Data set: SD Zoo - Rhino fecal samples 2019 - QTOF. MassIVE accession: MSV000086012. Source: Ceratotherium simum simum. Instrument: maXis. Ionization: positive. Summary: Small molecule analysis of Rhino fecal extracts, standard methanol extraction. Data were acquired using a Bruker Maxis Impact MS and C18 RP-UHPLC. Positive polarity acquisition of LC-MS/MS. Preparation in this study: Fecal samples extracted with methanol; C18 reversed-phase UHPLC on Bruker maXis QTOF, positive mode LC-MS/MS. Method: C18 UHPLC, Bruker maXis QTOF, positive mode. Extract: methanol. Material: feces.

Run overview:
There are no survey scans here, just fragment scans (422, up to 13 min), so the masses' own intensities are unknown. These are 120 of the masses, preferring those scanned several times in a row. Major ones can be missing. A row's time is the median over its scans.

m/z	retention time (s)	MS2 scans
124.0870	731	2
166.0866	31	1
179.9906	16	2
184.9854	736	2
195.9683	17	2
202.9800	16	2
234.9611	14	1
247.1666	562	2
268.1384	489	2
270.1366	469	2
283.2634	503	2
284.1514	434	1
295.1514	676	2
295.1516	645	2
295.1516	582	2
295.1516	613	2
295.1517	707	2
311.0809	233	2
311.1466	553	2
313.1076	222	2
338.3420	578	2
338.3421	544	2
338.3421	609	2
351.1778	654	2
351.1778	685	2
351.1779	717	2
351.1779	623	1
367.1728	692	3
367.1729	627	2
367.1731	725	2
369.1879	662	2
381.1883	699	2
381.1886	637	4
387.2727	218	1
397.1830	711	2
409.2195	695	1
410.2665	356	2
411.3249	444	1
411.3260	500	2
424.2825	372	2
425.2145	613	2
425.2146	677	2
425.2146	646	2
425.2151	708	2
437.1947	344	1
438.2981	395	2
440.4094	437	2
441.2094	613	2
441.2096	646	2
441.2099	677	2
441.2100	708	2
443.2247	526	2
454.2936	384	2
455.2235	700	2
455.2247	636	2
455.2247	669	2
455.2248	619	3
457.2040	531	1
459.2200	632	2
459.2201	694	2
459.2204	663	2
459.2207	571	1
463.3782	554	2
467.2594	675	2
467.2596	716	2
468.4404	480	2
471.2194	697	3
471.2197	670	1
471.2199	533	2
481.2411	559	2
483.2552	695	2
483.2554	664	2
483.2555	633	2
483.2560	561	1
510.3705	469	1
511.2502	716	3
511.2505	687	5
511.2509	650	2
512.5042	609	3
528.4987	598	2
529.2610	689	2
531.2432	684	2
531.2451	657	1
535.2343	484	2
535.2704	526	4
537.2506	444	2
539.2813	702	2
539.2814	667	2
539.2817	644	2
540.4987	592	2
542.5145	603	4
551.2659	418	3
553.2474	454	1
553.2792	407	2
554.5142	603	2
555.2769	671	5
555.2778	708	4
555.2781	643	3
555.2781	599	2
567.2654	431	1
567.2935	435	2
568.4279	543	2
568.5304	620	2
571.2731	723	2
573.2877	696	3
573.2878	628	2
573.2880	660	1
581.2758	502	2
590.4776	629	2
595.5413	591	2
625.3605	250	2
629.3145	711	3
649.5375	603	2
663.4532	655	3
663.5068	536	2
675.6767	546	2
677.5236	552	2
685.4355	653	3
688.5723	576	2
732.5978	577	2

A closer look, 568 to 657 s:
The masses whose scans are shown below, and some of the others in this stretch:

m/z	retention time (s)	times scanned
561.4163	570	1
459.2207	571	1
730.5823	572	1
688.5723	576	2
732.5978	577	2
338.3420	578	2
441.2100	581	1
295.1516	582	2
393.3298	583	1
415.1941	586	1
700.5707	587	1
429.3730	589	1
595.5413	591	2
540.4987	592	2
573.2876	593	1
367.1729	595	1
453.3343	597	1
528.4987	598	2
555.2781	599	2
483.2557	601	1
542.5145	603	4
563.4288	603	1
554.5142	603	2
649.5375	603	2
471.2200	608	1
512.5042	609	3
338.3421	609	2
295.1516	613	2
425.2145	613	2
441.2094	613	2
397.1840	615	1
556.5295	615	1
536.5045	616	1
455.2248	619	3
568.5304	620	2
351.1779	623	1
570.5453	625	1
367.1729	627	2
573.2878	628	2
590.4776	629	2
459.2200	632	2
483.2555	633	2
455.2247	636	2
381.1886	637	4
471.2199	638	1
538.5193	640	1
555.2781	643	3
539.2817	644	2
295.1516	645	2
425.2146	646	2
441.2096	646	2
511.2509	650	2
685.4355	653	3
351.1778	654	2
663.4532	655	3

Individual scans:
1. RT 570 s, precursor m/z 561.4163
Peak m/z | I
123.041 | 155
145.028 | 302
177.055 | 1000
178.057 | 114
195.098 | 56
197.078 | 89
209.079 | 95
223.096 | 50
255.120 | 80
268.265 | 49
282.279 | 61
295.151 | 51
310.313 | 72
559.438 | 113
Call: Ion C34H57O6+, likely [M+H]+ of C34H56O6; structure open. Estimated probability 0.80. Class: Cinnamic acids and derivatives.
Peak formulas, by exact mass:
  145.028 = C9H5O2+
  177.055 = C10H9O3+

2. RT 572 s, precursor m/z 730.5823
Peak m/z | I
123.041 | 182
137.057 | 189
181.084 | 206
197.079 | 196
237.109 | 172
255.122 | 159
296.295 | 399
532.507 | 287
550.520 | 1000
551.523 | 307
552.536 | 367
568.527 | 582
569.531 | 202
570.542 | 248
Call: Probably HexCer 35:1;O3, C41H79NO9, as [M+H]+. Estimated probability 0.88.
Peak formulas, by exact mass:
  296.295 = C19H38NO+
  532.507 = C35H66NO2+
  550.520 = C35H68NO3+
  552.536 = C35H70NO3+
  568.527 = C35H70NO4+
  570.542 = C35H72NO4+

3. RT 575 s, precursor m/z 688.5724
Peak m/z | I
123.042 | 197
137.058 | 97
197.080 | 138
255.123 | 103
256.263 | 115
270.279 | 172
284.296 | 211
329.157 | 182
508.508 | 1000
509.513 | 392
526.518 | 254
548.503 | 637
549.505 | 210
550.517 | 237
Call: Ion C39H78NO8+, likely [M+H]+ of C39H77NO8; structure open. Estimated probability 0.97. Class: Sphingolipids.
Peak formulas, by exact mass:
  256.263 = C16H34NO+
  270.279 = C17H36NO+
  284.296 = C18H38NO+
  508.508 = C33H66NO2+
  526.518 = C33H68NO3+
  550.517 = C35H68NO3+

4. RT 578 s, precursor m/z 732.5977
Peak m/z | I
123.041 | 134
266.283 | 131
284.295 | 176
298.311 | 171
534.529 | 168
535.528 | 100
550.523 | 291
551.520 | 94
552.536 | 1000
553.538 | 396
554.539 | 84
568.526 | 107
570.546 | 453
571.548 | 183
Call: Ion C41H82NO9+, likely [M+H]+ of C41H81NO9; structure open. Estimated probability 0.95. Class: Sphingolipids.
Peak formulas, by exact mass:
  266.283 = C18H36N+
  284.295 = C18H38NO+
  298.311 = C19H40NO+
  534.529 = C35H68NO2+
  535.528 = C39H67+
  550.523 = C35H68NO3+
  551.520 = C39H67O+
  552.536 = C35H70NO3+
  568.526 = C35H70NO4+
  570.546 = C35H72NO4+

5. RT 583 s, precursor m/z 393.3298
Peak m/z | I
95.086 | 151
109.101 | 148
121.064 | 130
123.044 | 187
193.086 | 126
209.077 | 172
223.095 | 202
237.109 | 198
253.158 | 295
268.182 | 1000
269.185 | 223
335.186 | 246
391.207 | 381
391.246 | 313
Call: Low-mass fragments fit 95.086 C7H11+.

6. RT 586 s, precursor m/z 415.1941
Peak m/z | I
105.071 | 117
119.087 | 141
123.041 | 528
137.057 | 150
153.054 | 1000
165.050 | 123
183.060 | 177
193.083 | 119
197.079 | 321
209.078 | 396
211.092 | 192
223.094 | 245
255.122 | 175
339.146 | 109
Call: Tentative composition C20H31O9+. A better scan would help confirm this. Much of the strong signal is not assigned to this ion.

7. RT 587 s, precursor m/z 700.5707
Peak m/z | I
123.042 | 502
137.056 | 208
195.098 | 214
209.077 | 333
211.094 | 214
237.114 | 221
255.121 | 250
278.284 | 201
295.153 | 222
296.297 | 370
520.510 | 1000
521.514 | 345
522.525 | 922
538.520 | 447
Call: Tentative composition C40H78NO8+. Estimated probability 0.83. Class: Sphingolipids.
Peak formulas, by exact mass:
  278.284 = C19H36N+
  296.297 = C19H38NO+
  520.510 = C34H66NO2+
  522.525 = C34H68NO2+
  538.520 = C34H68NO3+

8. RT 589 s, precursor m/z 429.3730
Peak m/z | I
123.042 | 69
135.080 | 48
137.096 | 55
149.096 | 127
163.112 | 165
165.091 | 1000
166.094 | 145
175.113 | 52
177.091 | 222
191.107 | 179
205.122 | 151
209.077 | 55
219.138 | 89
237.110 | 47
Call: Tentative composition C29H49O2+. Estimated probability 0.58.
Peak formulas, by exact mass:
  135.080 = C9H11O+
  137.096 = C9H13O+
  149.096 = C10H13O+
  163.112 = C11H15O+
  165.091 = C10H13O2+
  175.113 = C12H15O+
  191.107 = C12H15O2+
  205.122 = C13H17O2+
  219.138 = C14H19O2+

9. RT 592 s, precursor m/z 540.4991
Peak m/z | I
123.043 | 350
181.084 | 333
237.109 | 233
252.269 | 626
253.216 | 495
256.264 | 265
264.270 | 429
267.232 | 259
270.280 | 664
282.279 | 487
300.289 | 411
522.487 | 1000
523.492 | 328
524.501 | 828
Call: The ion is C33H66NO4+. Estimated probability 0.97.
Peak formulas, by exact mass:
  252.269 = C17H34N+
  253.216 = C16H29O2+
  256.264 = C16H34NO+
  264.270 = C18H34N+
  267.232 = C17H31O2+
  270.280 = C17H36NO+
  282.279 = C18H36NO+
  300.289 = C18H38NO2+
  522.487 = C33H64NO3+ (loss of H2O)

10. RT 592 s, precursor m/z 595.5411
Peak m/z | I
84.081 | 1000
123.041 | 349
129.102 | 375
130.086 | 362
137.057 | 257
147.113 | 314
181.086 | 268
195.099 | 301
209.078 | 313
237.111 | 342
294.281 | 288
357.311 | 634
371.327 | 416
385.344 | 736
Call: [M+H]+ of C36H70N2O4; a weak lead is 6-(hexadecanoylamino)-2-(tetradecanoylamino)hexanoic acid, CCCCCCCCCCCCCCCC(=O)NCCCCC(NC(=O)CCCCCCCCCCCCC)C(=O)O or something close to it. Estimated probability 0.52.
Peak formulas, by exact mass:
  84.081 = C5H10N+
  129.102 = C6H13N2O+
  130.086 = C6H12NO2+
  147.113 = C6H15N2O2+
  294.281 = C19H36NO+
  357.311 = C20H41N2O3+
  371.327 = C21H43N2O3+
  385.344 = C22H45N2O3+
Candidates for C36H70N2O4 [M+H]+, with the chance of each:
  6-(hexadecanoylamino)-2-(tetradecanoylamino)hexanoic acid, CCCCCCCCCCCCCCCC(=O)NCCCCC(NC(=O)CCCCCCCCCCCCC)C(=O)O 23%
  2-(hexadecanoylamino)-6-(tetradecanoylamino)hexanoic acid, CCCCCCCCCCCCCCCC(=O)NC(CCCCNC(=O)CCCCCCCCCCCCC)C(=O)O 20%
  none of these 57%

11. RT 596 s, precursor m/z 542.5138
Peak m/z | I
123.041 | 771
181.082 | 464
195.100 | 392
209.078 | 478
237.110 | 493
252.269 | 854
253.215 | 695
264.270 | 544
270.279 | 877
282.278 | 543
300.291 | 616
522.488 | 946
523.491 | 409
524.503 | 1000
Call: Tentative composition C33H68NO4+.

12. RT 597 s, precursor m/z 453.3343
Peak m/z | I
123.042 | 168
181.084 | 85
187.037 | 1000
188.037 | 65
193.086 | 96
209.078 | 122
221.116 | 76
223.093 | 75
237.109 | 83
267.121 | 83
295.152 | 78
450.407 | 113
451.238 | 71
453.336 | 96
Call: Tentative composition C28H46NaO3+. Estimated probability 0.59.
Peak formulas, by exact mass:
  187.037 = C9H8NaO3+
  453.336 = precursor
Candidates for C28H46O3 [M+Na]+, with the chance of each:
  Cc1cc(O)c(C=O)c2c1OC(C)(CCCC(C)CCCC(C)CCCC(C)C)CC2 11%
  CC(=CCC1=C(O)C(C)=C(C)C(=O)C1=O)CCCC(C)CCCC(C)CCCC(C)C 6%
  Cc1c(O)cc2c(c1C)OC(C)(CCCC(C)CCCC(C)CCCC(C)C)CC2=O 5%
  CC(=O)c1c(O)ccc2c1OC(C)(CCCC(C)CCCC(C)CCCC(C)C)CC2 5%
  Cc1c(O)cc2c(c1C=O)OC(C)(CCCC(C)CCCC(C)CCCC(C)C)CC2 5%
  none of these 68%

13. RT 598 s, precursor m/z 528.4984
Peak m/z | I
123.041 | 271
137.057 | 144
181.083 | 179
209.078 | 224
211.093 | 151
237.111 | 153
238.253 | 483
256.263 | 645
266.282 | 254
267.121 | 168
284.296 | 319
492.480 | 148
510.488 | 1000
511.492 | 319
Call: Probably Cer 32:0;O3, C32H65NO4, as [M+H]+. Estimated probability 0.75.
Peak formulas, by exact mass:
  238.253 = C16H32N+
  256.263 = C16H34NO+
  266.282 = C18H36N+
  284.296 = C18H38NO+
  492.480 = C32H62NO2+ (loss of 2 H2O)
  510.488 = C32H64NO3+ (loss of H2O)

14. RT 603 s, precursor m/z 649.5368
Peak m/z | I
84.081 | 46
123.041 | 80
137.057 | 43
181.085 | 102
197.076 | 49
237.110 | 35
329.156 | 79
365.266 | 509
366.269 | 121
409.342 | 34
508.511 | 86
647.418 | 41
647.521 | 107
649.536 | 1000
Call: Ion C38H74NaO6+, likely [M+Na]+ of C38H74O6; structure open. Estimated probability 0.89. Class: Fatty Acyls.
Peak formulas, by exact mass:
  365.266 = C20H38NaO4+
  649.536 = precursor
Candidates for C38H74O6 [M+Na]+, with the chance of each:
  (1,2-dihydroxy-1-octadecanoyloxyethyl) octadecanoate, CCCCCCCCCCCCCCCCCC(=O)OC(O)(CO)OC(=O)CCCCCCCCCCCCCCCCC 26%
  CCCCCCCCCCCCCCCCCC(=O)OC(O)C(O)OC(=O)CCCCCCCCCCCCCCCCC (in silico) 3%
  none of these 71%

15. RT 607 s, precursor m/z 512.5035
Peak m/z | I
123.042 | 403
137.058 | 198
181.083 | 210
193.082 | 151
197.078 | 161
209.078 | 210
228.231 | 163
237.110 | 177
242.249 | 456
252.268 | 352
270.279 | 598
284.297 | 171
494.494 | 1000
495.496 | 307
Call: Ion C32H66NO3+, likely [M+H]+ of C32H65NO3; structure open. Estimated probability 0.83. Class: Sphingolipids.
Peak formulas, by exact mass:
  228.231 = C14H30NO+
  242.249 = C15H32NO+
  252.268 = C17H34N+
  270.279 = C17H36NO+
  284.297 = C18H38NO+
  494.494 = C32H64NO2+ (loss of H2O)

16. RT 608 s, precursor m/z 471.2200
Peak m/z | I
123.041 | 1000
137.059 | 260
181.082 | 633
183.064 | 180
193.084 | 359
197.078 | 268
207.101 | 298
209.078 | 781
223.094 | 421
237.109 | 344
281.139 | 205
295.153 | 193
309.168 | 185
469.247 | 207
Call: Precursor loses C6H10O5 to 309.168.

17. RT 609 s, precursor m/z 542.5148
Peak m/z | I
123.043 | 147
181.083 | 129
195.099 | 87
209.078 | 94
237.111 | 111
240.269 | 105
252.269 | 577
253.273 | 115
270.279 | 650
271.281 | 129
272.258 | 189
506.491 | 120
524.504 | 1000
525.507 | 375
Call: Ion C33H68NO4+, likely [M+H]+ of C33H67NO4; structure open. Estimated probability 0.95. Class: Sphingolipids.
Peak formulas, by exact mass:
  240.269 = C16H34N+
  252.269 = C17H34N+
  270.279 = C17H36NO+
  272.258 = C16H34NO2+
  506.491 = C33H64NO2+ (loss of 2 H2O)
  524.504 = C33H66NO3+ (loss of H2O)

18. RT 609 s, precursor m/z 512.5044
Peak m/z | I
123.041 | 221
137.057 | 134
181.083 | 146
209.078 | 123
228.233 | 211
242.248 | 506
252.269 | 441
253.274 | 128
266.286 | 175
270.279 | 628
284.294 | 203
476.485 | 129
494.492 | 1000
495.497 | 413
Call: Ion C32H66NO3+, likely [M+H]+ of C32H65NO3; structure open. Estimated probability 0.93. Class: Sphingolipids.
Peak formulas, by exact mass:
  228.233 = C14H30NO+
  242.248 = C15H32NO+
  252.269 = C17H34N+
  266.286 = C18H36N+
  270.279 = C17H36NO+
  284.294 = C18H38NO+
  476.485 = C32H62NO+ (loss of 2 H2O)
  494.492 = C32H64NO2+ (loss of H2O)

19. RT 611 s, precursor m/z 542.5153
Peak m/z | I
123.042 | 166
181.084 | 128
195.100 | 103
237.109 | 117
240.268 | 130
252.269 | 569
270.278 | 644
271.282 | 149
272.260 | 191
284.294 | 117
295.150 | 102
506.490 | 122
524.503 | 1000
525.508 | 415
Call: Ion C33H68NO4+, likely [M+H]+ of C33H67NO4; structure open. Estimated probability 0.94. Class: Sphingolipids.
Peak formulas, by exact mass:
  240.268 = C16H34N+
  252.269 = C17H34N+
  270.278 = C17H36NO+
  272.260 = C16H34NO2+
  284.294 = C18H38NO+
  506.490 = C33H64NO2+ (loss of 2 H2O)
  524.503 = C33H66NO3+ (loss of H2O)

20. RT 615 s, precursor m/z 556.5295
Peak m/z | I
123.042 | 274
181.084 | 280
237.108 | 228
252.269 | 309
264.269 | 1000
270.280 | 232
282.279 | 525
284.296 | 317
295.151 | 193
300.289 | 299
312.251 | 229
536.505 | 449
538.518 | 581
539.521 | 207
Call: A weak lead: Cer 34:0;O3, C34H69NO4, [M+H]+. Estimated probability 0.52.
Peak formulas, by exact mass:
  252.269 = C17H34N+
  264.269 = C18H34N+
  270.280 = C17H36NO+
  282.279 = C18H36NO+
  284.296 = C18H38NO+
  300.289 = C18H38NO2+
  538.518 = C34H68NO3+ (loss of H2O)

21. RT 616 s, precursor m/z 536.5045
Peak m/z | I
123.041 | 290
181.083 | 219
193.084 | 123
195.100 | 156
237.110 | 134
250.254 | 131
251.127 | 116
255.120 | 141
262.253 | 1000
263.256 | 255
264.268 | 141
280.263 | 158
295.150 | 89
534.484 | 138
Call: A weak lead: Cer 34:2;O2, C34H65NO3, [M+H]+.

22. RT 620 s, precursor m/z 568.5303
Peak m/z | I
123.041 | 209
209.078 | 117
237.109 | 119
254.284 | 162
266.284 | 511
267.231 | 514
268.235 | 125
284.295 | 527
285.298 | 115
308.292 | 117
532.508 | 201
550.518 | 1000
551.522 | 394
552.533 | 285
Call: Ion C35H70NO4+, likely [M+H]+ of C35H69NO4; structure open. Estimated probability 0.87. Class: Sphingolipids.
Peak formulas, by exact mass:
  254.284 = C17H36N+
  266.284 = C18H36N+
  267.231 = C17H31O2+
  284.295 = C18H38NO+
  532.508 = C35H66NO2+ (loss of 2 H2O)
  550.518 = C35H68NO3+ (loss of H2O)

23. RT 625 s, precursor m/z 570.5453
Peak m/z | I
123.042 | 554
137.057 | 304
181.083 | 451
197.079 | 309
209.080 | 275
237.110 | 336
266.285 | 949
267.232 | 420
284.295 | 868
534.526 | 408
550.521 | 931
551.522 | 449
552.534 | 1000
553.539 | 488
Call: A weak lead: Cer 35:0;O3, C35H71NO4, [M+H]+.

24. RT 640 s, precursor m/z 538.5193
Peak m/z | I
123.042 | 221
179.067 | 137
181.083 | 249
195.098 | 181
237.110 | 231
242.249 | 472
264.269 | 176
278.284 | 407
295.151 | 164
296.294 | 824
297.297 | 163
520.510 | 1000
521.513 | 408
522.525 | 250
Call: Ion C34H68NO3+, likely [M+H]+ of C34H67NO3; structure open. Estimated probability 0.80. Class: Sphingolipids.
Peak formulas, by exact mass:
  242.249 = C15H32NO+
  264.269 = C18H34N+
  278.284 = C19H36N+
  296.294 = C19H38NO+
  520.510 = C34H66NO2+ (loss of H2O)

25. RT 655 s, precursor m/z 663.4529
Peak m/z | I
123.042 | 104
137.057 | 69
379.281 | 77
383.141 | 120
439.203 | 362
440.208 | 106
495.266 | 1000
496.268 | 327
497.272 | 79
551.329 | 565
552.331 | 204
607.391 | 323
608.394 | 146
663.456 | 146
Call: [M+H]+ of C42H63O4P, probably Tris(2,4-di-tert-butylphenyl)phosphate, CC(C)(C)c1ccc(OP(=O)(Oc2ccc(C(C)(C)C)cc2C(C)(C)C)Oc2ccc(C(C)(C)C)cc2C(C)(C)C)c(C(C)(C)C)c1. Estimated probability 0.81. Class: Organic phosphoric acids and derivatives.
Peak formulas, by exact mass:
  383.141 = C22H24O4P+
  439.203 = C26H32O4P+
  495.266 = C30H40O4P+
  551.329 = C34H48O4P+
  607.391 = C38H56O4P+ (loss of C4H8)
  663.456 = precursor
Candidates for C42H63O4P [M+H]+, with the chance of each:
  Tris(2,4-di-tert-butylphenyl)phosphate, CC(C)(C)c1ccc(OP(=O)(Oc2ccc(C(C)(C)C)cc2C(C)(C)C)Oc2ccc(C(C)(C)C)cc2C(C)(C)C)c(C(C)(C)C)c1 81%
  none of these 19%

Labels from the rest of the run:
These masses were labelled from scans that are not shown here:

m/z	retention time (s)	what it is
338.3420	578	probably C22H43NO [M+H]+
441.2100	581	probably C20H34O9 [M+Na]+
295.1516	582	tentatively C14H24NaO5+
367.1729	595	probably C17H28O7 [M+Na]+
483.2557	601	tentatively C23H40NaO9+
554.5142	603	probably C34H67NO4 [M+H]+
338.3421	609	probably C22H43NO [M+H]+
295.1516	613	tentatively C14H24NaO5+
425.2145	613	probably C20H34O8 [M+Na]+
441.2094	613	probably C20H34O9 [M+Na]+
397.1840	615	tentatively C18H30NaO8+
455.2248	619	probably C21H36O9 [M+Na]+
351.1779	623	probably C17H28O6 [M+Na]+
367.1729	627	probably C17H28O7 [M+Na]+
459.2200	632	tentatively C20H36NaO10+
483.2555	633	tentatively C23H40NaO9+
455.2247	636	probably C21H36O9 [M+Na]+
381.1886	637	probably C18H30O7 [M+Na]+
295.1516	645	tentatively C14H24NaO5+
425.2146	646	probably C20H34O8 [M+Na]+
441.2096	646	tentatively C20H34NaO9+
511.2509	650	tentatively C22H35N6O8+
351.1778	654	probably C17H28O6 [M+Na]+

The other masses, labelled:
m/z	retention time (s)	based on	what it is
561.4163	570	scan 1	probably C34H56O6 [M+H]+
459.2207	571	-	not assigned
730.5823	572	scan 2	likely HexCer 35:1;O3, C41H79NO9 [M+H]+
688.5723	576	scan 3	probably C39H77NO8 [M+H]+
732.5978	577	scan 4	probably C41H81NO9 [M+H]+
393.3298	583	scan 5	not assigned
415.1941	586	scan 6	tentatively C20H31O9+ (the spectrum may be mixed)
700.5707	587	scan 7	tentatively C40H78NO8+
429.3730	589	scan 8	tentatively C29H49O2+
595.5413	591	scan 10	tentatively 6-(hexadecanoylamino)-2-(tetradecanoylamino)hexanoic acid or an isomer, C36H70N2O4 [M+H]+
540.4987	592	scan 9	C33H66NO4+
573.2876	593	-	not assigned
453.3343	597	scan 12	tentatively C28H46NaO3+
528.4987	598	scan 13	likely Cer 32:0;O3, C32H65NO4 [M+H]+
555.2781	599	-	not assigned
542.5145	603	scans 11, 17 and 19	probably C33H67NO4 [M+H]+
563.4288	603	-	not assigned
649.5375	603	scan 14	probably C38H74O6 [M+Na]+
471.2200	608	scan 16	not assigned
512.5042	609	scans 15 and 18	probably C32H65NO3 [M+H]+
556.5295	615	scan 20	tentatively Cer 34:0;O3, C34H69NO4 [M+H]+
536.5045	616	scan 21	tentatively Cer 34:2;O2, C34H65NO3 [M+H]+
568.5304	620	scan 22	probably C35H69NO4 [M+H]+
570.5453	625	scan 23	tentatively Cer 35:0;O3, C35H71NO4 [M+H]+
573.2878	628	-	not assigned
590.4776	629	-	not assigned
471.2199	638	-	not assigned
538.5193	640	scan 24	probably C34H67NO3 [M+H]+
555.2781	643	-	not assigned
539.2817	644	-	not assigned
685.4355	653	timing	probably [M+Na]+ of the molecule that gives 663.4532 (likely Tris(2,4-di-tert-butylphenyl)phosphate), usually a lab contaminant
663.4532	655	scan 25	likely Tris(2,4-di-tert-butylphenyl)phosphate, C42H63O4P [M+H]+, usually a lab contaminant

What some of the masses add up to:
- At 655 s, 2 masses probably come from one molecule, likely Tris(2,4-di-tert-butylphenyl)phosphate (C42H63O4P), usually a lab contaminant: 663.4532 [M+H]+ and 685.4355 [M+Na]+.